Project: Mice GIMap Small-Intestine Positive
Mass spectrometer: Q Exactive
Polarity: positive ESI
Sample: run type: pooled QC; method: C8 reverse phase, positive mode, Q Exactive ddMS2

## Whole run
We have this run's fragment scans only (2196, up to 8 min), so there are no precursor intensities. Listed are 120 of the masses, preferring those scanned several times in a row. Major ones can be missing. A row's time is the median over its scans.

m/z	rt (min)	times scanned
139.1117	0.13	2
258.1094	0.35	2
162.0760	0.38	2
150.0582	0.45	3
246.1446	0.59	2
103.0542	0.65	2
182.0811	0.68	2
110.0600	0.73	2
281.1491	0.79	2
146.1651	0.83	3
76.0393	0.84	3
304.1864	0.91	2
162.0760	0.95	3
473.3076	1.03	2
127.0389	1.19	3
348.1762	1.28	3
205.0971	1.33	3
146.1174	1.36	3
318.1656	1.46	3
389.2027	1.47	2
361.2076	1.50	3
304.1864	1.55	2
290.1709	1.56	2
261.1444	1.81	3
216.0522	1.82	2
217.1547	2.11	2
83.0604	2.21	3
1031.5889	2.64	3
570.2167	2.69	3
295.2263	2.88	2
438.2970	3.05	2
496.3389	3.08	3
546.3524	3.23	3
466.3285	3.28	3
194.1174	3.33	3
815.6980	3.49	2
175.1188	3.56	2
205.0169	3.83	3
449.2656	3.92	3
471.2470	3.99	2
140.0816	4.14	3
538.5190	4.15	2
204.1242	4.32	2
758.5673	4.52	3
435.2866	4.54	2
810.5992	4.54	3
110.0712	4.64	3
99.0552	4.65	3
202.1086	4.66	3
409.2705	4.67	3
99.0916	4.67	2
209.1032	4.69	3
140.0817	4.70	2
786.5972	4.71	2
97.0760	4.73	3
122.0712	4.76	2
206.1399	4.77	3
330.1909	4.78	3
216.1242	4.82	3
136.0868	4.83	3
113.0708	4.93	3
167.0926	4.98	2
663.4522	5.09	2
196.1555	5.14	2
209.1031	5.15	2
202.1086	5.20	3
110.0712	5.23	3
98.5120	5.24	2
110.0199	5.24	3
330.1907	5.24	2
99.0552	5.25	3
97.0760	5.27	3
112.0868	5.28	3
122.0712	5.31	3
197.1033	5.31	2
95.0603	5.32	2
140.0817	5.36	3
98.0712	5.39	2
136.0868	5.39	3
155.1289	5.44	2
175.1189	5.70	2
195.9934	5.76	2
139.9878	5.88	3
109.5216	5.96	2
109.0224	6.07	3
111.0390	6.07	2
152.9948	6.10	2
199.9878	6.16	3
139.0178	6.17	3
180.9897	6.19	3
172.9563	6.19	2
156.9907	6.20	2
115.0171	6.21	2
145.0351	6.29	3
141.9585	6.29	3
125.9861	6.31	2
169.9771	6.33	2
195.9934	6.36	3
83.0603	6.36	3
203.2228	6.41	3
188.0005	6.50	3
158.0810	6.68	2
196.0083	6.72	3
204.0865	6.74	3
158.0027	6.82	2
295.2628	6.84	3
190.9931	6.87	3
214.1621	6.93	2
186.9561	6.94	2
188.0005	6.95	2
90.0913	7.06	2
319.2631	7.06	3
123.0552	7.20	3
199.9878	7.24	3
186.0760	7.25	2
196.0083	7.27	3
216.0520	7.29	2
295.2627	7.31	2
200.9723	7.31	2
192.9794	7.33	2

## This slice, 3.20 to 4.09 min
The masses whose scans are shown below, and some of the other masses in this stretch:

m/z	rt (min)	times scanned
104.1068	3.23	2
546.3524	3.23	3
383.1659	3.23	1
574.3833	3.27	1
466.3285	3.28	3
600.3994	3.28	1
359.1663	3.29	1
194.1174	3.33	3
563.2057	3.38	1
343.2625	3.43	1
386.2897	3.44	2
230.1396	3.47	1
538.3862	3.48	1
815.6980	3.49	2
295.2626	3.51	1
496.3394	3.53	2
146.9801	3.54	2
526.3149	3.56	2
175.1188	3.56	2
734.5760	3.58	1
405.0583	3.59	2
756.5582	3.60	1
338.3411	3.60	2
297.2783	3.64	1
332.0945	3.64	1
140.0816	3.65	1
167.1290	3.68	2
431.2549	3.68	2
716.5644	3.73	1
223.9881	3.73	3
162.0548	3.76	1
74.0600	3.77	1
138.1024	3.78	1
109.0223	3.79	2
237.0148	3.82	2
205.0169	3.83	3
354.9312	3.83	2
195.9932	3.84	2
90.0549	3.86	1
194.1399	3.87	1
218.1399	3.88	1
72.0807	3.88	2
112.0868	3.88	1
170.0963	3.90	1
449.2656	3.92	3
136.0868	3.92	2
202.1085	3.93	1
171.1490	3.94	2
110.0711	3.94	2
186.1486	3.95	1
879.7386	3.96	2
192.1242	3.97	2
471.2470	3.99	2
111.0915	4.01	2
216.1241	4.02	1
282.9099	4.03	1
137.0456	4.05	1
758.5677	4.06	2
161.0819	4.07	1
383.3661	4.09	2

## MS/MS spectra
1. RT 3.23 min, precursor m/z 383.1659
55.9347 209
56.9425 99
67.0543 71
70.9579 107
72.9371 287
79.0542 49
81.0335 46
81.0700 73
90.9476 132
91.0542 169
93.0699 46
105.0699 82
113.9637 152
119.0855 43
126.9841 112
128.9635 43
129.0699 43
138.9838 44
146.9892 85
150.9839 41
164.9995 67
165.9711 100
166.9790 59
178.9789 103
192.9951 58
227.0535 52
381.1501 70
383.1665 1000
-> Tentative composition C14H27N2O10+. This ion alone may not settle the call. Much of the strong signal is not assigned to this ion.

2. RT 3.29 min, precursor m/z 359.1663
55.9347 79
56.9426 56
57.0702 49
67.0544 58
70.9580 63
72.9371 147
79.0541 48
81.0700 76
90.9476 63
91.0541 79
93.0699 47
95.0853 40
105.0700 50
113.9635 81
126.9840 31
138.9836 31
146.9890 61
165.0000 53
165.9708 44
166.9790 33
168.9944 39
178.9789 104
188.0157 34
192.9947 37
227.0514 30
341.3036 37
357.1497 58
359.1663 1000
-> Fragments with one fitting formula: 105.0700 C8H9+, 91.0541 C7H7+, 81.0700 C6H9+, 67.0544 C5H7+, 57.0702 C4H9+. Commonly read as 91.0541 (benzyl or tropylium), though other structures fit.

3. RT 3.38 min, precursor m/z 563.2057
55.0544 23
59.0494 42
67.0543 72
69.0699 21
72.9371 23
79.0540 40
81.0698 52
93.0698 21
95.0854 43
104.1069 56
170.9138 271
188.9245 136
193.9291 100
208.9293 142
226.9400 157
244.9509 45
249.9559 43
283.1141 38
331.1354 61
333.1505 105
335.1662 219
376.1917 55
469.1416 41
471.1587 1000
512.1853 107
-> Fragments with one fitting formula: 104.1069 C5H14NO+, 81.0698 C6H9+, 67.0543 C5H7+.

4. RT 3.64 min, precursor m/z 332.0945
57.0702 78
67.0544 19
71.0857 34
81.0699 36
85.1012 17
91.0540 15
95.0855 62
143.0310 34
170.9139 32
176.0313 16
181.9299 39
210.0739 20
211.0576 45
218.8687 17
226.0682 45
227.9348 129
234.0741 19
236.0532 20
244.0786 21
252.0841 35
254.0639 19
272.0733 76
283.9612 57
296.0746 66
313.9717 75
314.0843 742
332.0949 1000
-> Losses from the precursor: H2O to 314.0843, C2H4O2 to 272.0733. Assigned product ions: 314.0843 C11H17NNaO8+, 272.0733 C9H15NNaO7+, 57.0702 C4H9+. Tentatively CC(=O)NC1CC(O)(C(=O)O)OC(C(O)C(O)CO)C1O or a related isomer (C11H19NO9, [M+Na]+). Estimated probability 0.51.

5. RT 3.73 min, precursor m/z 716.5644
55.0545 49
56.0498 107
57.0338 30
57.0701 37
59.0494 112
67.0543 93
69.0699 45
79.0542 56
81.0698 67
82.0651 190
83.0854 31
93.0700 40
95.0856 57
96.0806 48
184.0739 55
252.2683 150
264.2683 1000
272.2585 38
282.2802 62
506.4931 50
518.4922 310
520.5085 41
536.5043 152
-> Assigned ions: 536.5043 C34H66NO3+, 518.4922 C34H64NO2+, 264.2683 C18H34N+, 252.2683 C17H34N+, 82.0651 C5H8N+, 59.0494 C3H7O+. Likely the lipid HexCer 34:1;O3 (C40H77NO9, [M+H]+). Estimated probability 0.71.

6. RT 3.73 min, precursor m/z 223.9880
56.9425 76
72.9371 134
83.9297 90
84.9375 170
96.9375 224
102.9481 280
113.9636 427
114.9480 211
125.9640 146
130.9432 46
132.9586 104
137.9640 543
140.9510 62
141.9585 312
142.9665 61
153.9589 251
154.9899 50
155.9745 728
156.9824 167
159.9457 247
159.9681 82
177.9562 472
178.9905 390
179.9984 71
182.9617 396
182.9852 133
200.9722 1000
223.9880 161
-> Reads as inorganic or metal-containing ion. This scan alone may not settle the call. Estimated probability 0.78.

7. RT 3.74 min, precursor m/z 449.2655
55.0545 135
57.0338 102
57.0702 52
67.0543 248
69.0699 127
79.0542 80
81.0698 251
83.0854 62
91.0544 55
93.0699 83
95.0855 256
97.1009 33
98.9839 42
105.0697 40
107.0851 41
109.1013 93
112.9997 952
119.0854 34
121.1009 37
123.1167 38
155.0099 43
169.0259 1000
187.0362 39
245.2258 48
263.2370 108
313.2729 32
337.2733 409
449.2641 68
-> Tentatively CCCCCC=CCC=CCCCCCCCC(=O)OCC(O)COP(=O)(O)OC or a related isomer (C22H41O7P, [M+H]+). Estimated probability 0.53.

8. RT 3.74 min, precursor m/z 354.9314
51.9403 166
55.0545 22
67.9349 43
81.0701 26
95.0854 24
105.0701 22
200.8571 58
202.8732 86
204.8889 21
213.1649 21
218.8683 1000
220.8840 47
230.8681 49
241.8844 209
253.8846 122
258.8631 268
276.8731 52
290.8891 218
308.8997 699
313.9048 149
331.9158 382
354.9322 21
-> Reads as inorganic or metal-containing ion. Estimated probability 0.80.

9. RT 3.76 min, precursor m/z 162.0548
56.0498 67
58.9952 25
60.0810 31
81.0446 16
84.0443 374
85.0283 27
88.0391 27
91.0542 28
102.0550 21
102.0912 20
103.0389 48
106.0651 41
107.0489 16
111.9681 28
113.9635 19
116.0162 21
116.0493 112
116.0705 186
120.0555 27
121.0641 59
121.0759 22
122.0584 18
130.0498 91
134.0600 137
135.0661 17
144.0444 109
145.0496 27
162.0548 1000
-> Losses from the precursor: H2O to 144.0444, CO to 134.0600, CH2O2 to 116.0493. Assigned ions: 134.0600 C8H8NO+, 116.0493 C8H6N+. C9H8NO2+; most likely C9H7NO2 as [M+H]+. No structure assigned.

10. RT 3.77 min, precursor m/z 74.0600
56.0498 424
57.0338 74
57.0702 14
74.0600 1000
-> Losses from the precursor: NH3 to 57.0338, H2O to 56.0498. [M+H]+ of C3H7NO; best candidate, uncertain: Aminoacetone, CC(=O)CN. Estimated probability 0.52.
Structure candidates for C3H7NO [M+H]+, most likely first: Aminoacetone, CC(=O)CN (0.52); not listed (0.48)

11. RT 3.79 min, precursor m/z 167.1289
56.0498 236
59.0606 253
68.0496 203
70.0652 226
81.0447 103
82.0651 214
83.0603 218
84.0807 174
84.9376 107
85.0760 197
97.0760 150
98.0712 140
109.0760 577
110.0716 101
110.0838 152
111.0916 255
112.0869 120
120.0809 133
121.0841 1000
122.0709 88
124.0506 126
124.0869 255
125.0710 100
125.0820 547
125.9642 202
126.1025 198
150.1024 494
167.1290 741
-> Losses from the precursor: NH3 to 150.1024, C3H6 to 125.0820. Peaks explained: 150.1024 C8H12N3+, 125.0820 C5H9N4+, 109.0760 C6H9N2+. Ion formula C8H15N4+; adduct and structure open. Estimated probability 0.98.

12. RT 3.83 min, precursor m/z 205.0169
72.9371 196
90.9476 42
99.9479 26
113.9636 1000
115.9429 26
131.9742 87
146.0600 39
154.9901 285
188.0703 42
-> Reads as inorganic or metal-containing ion. Estimated probability 0.80.

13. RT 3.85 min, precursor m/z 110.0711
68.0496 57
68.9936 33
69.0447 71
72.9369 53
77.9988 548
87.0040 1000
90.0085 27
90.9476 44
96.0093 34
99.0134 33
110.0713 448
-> Assigned ions: 69.0447 C3H5N2+, 68.0496 C4H6N+. C5H8N3+; most likely C5H7N3 as [M+H]+. No structure assigned. Much of the strong signal is not assigned to this ion.

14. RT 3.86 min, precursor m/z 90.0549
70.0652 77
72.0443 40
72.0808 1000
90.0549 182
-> Ion formula C3H8NO2+; adduct and structure open. Much of the strong signal is not assigned to this ion.

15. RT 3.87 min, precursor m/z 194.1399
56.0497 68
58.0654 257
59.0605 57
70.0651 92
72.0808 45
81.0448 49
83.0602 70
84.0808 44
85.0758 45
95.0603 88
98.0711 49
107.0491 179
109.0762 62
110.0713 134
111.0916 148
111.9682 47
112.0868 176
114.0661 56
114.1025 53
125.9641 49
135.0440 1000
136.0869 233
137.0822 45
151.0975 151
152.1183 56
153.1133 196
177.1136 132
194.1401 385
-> Losses from the precursor: NH3 to 177.1136. Fragment formulas: 153.1133 C7H13N4+, 151.0975 C7H11N4+, 136.0869 C7H10N3+, 112.0868 C5H10N3+, 111.0916 C6H11N2+, 58.0654 C3H8N+. Tentative composition C9H16N5+. Estimated probability 0.83.

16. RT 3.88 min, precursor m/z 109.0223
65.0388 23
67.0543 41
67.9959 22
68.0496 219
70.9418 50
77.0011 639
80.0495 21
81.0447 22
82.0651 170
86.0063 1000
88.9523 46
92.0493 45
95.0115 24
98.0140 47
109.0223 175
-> No annotation.

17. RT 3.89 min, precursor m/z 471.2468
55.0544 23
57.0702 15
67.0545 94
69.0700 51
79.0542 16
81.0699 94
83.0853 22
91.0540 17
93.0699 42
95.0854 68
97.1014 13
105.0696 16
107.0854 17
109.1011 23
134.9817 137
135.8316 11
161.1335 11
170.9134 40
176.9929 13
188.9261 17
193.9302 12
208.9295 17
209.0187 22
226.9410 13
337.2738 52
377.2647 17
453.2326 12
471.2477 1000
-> Elutes with scan 7, and together they fit one molecule, C22H41O7P, as [M+H]+ there and [M+Na]+ here. Tentatively CCCCCC=CCC=CCCCCCCCC(=O)OCC(O)COP(=O)(O)OC or a related isomer (C22H41O7P, [M+Na]+). Estimated probability 0.55. Likely class: Glycerophospholipids.

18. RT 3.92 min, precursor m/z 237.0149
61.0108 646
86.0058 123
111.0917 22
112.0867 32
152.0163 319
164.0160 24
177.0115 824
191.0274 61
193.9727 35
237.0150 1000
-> Assigned ions: 177.0115 C8H5N2OS+, 152.0163 C7H6NOS+, 86.0058 C3H4NS+, 61.0108 C2H5S+. [M+H]+ of C10H8N2OS2; best candidate, uncertain: 2-(4,5-dihydro-1,3-thiazol-2-yl)-1,3-benzothiazol-6-ol, Oc1ccc2nc(C3=NCCS3)sc2c1. Estimated probability 0.53.
Structure candidates for C10H8N2OS2 [M+H]+, most likely first: 2-(4,5-dihydro-1,3-thiazol-2-yl)-1,3-benzothiazol-6-ol, Oc1ccc2nc(C3=NCCS3)sc2c1 (0.53); not listed (0.47)

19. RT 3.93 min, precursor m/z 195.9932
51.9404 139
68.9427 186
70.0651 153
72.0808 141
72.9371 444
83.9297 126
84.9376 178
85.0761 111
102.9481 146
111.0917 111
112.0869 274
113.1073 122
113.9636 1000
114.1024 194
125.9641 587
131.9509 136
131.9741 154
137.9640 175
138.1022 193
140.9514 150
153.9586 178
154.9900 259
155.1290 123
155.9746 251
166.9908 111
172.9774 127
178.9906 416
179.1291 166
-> Reads as inorganic or metal-containing ion. Estimated probability 0.80.

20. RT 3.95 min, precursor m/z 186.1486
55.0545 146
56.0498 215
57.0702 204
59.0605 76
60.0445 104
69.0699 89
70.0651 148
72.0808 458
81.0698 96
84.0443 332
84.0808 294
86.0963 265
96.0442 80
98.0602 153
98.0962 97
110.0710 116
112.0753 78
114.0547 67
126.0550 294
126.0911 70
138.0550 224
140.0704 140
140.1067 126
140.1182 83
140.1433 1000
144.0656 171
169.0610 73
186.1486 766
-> Losses from the precursor: CH2O2 to 140.1433, C2H6O to 140.1067. Assigned ions: 140.1433 C9H18N+, 72.0808 C4H10N+. C10H20NO2+; most likely C10H19NO2 as [M+H]+. No structure assigned. Estimated probability 0.81.
Structure candidates for C10H19NO2 [M+H]+, most likely first: 3-methyl-2-(pent-4-enylamino)butanoic acid, C=CCCCNC(C(=O)O)C(C)C (0.06); 2-(cyclopentylamino)-3-methylbutanoic acid, CC(C)C(NC1CCCC1)C(=O)O (0.05); 3-methyl-2-(3-methylbut-2-enylamino)butanoic acid, CC(C)=CCNC(C(=O)O)C(C)C (0.04); not listed (0.85)

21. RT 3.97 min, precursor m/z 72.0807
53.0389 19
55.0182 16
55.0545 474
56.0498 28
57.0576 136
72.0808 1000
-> Losses from the precursor: NH3 to 55.0545. Ion formula C4H10N+; adduct and structure open. Estimated probability 1.00.

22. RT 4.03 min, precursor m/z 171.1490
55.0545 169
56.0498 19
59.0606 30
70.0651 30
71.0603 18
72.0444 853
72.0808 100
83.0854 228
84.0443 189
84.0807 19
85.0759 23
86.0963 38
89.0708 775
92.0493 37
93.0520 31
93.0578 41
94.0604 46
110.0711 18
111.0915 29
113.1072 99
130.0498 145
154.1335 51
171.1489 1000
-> Fragment formulas: 89.0708 C3H9N2O+, 84.0443 C4H6NO+, 83.0854 C6H11+, 72.0444 C3H6NO+. C9H19N2O+; most likely C9H18N2O as [M+H]+. No structure assigned. Estimated probability 0.85.
Structure candidates for C9H18N2O [M+H]+, most likely first: 3-Cyclohexyl-1,1-dimethylurea, CN(C)C(=O)NC1CCCCC1 (0.27); not listed (0.73)

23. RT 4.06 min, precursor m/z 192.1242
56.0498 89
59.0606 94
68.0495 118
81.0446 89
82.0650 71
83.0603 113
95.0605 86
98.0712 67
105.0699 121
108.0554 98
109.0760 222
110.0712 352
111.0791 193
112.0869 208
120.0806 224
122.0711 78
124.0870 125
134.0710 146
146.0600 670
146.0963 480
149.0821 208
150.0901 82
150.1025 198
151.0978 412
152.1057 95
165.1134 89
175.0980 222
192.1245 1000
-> Losses from the precursor: NH3 to 175.0980, HCN to 165.1134. Assigned ions: 175.0980 C9H11N4+, 151.0978 C7H11N4+, 149.0821 C7H9N4+, 112.0869 C5H10N3+, 110.0712 C5H8N3+, 109.0760 C6H9N2+. Tentative composition C9H14N5+. Estimated probability 0.78.

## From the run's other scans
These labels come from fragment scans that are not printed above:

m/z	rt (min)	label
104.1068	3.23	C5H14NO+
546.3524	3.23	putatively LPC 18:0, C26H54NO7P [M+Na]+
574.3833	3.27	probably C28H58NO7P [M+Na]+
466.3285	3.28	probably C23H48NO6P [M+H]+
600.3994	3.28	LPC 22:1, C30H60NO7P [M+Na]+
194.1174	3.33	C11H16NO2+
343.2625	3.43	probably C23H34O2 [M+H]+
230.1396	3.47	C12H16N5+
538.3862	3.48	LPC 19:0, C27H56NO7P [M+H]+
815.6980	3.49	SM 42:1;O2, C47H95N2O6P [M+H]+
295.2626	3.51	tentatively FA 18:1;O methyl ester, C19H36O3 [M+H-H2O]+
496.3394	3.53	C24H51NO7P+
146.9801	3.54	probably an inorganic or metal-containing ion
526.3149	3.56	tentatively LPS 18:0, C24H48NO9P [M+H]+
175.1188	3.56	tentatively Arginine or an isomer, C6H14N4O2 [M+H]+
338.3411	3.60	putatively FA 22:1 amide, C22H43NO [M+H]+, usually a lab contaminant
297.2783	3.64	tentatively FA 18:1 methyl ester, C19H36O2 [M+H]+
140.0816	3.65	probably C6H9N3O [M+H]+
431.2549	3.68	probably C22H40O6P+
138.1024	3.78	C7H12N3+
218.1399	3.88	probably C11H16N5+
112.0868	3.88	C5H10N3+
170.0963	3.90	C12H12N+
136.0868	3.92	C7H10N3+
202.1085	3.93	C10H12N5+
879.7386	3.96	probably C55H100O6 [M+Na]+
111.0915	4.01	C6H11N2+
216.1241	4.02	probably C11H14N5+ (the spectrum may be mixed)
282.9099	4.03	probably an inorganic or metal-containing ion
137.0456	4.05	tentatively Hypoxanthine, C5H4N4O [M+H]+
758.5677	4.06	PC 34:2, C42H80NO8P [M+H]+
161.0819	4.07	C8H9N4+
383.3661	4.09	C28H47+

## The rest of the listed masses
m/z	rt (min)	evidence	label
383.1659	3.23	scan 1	tentatively C14H27N2O10+ (the spectrum may be mixed)
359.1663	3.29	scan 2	unknown
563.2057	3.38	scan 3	unknown
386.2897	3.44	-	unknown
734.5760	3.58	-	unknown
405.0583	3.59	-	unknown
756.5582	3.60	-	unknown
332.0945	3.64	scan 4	tentatively CC(=O)NC1CC(O)(C(=O)O)OC(C(O)C(O)CO)C1O or an isomer, C11H19NO9 [M+Na]+
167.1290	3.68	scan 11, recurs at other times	C8H15N4+ (perhaps background, or a peak's tail)
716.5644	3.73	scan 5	likely HexCer 34:1;O3, C40H77NO9 [M+H]+
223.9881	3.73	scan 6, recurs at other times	probably an inorganic or metal-containing ion (perhaps background, or a peak's tail)
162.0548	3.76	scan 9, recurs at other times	probably C9H7NO2 [M+H]+ (perhaps background, or a peak's tail)
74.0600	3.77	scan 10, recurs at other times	tentatively Aminoacetone, C3H7NO [M+H]+ (perhaps background, or a peak's tail)
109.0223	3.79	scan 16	unknown
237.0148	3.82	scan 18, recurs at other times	tentatively 2-(4,5-dihydro-1,3-thiazol-2-yl)-1,3-benzothiazol-6-ol, C10H8N2OS2 [M+H]+ (perhaps background, or a peak's tail)
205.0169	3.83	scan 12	probably an inorganic or metal-containing ion
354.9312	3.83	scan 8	probably an inorganic or metal-containing ion
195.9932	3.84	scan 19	probably an inorganic or metal-containing ion
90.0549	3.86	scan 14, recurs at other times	probably C3H8NO2+ (the spectrum may be mixed) (perhaps background, or a peak's tail)
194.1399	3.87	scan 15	tentatively C9H16N5+
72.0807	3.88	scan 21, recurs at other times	C4H10N+ (perhaps background, or a peak's tail)
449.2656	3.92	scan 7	tentatively CCCCCC=CCC=CCCCCCCCC(=O)OCC(O)COP(=O)(O)OC or an isomer, C22H41O7P [M+H]+
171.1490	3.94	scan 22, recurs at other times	probably C9H18N2O [M+H]+ (perhaps background, or a peak's tail)
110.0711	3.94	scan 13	probably C5H7N3 [M+H]+ (the spectrum may be mixed)
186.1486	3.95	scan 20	probably C10H19NO2 [M+H]+
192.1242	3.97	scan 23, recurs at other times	tentatively C9H14N5+ (perhaps background, or a peak's tail)
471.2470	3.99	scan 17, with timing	probably [M+Na]+ of the molecule that gives 449.2656 (tentatively CCCCCC=CCC=CCCCCCCCC(=O)OCC(O)COP(=O)(O)OC or an isomer)

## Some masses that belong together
- At 3.92 min, 2 masses probably come from one molecule, tentatively CCCCCC=CCC=CCCCCCCCC(=O)OCC(O)COP(=O)(O)OC or an isomer (C22H41O7P): 449.2656 [M+H]+ and 471.2470 [M+Na]+.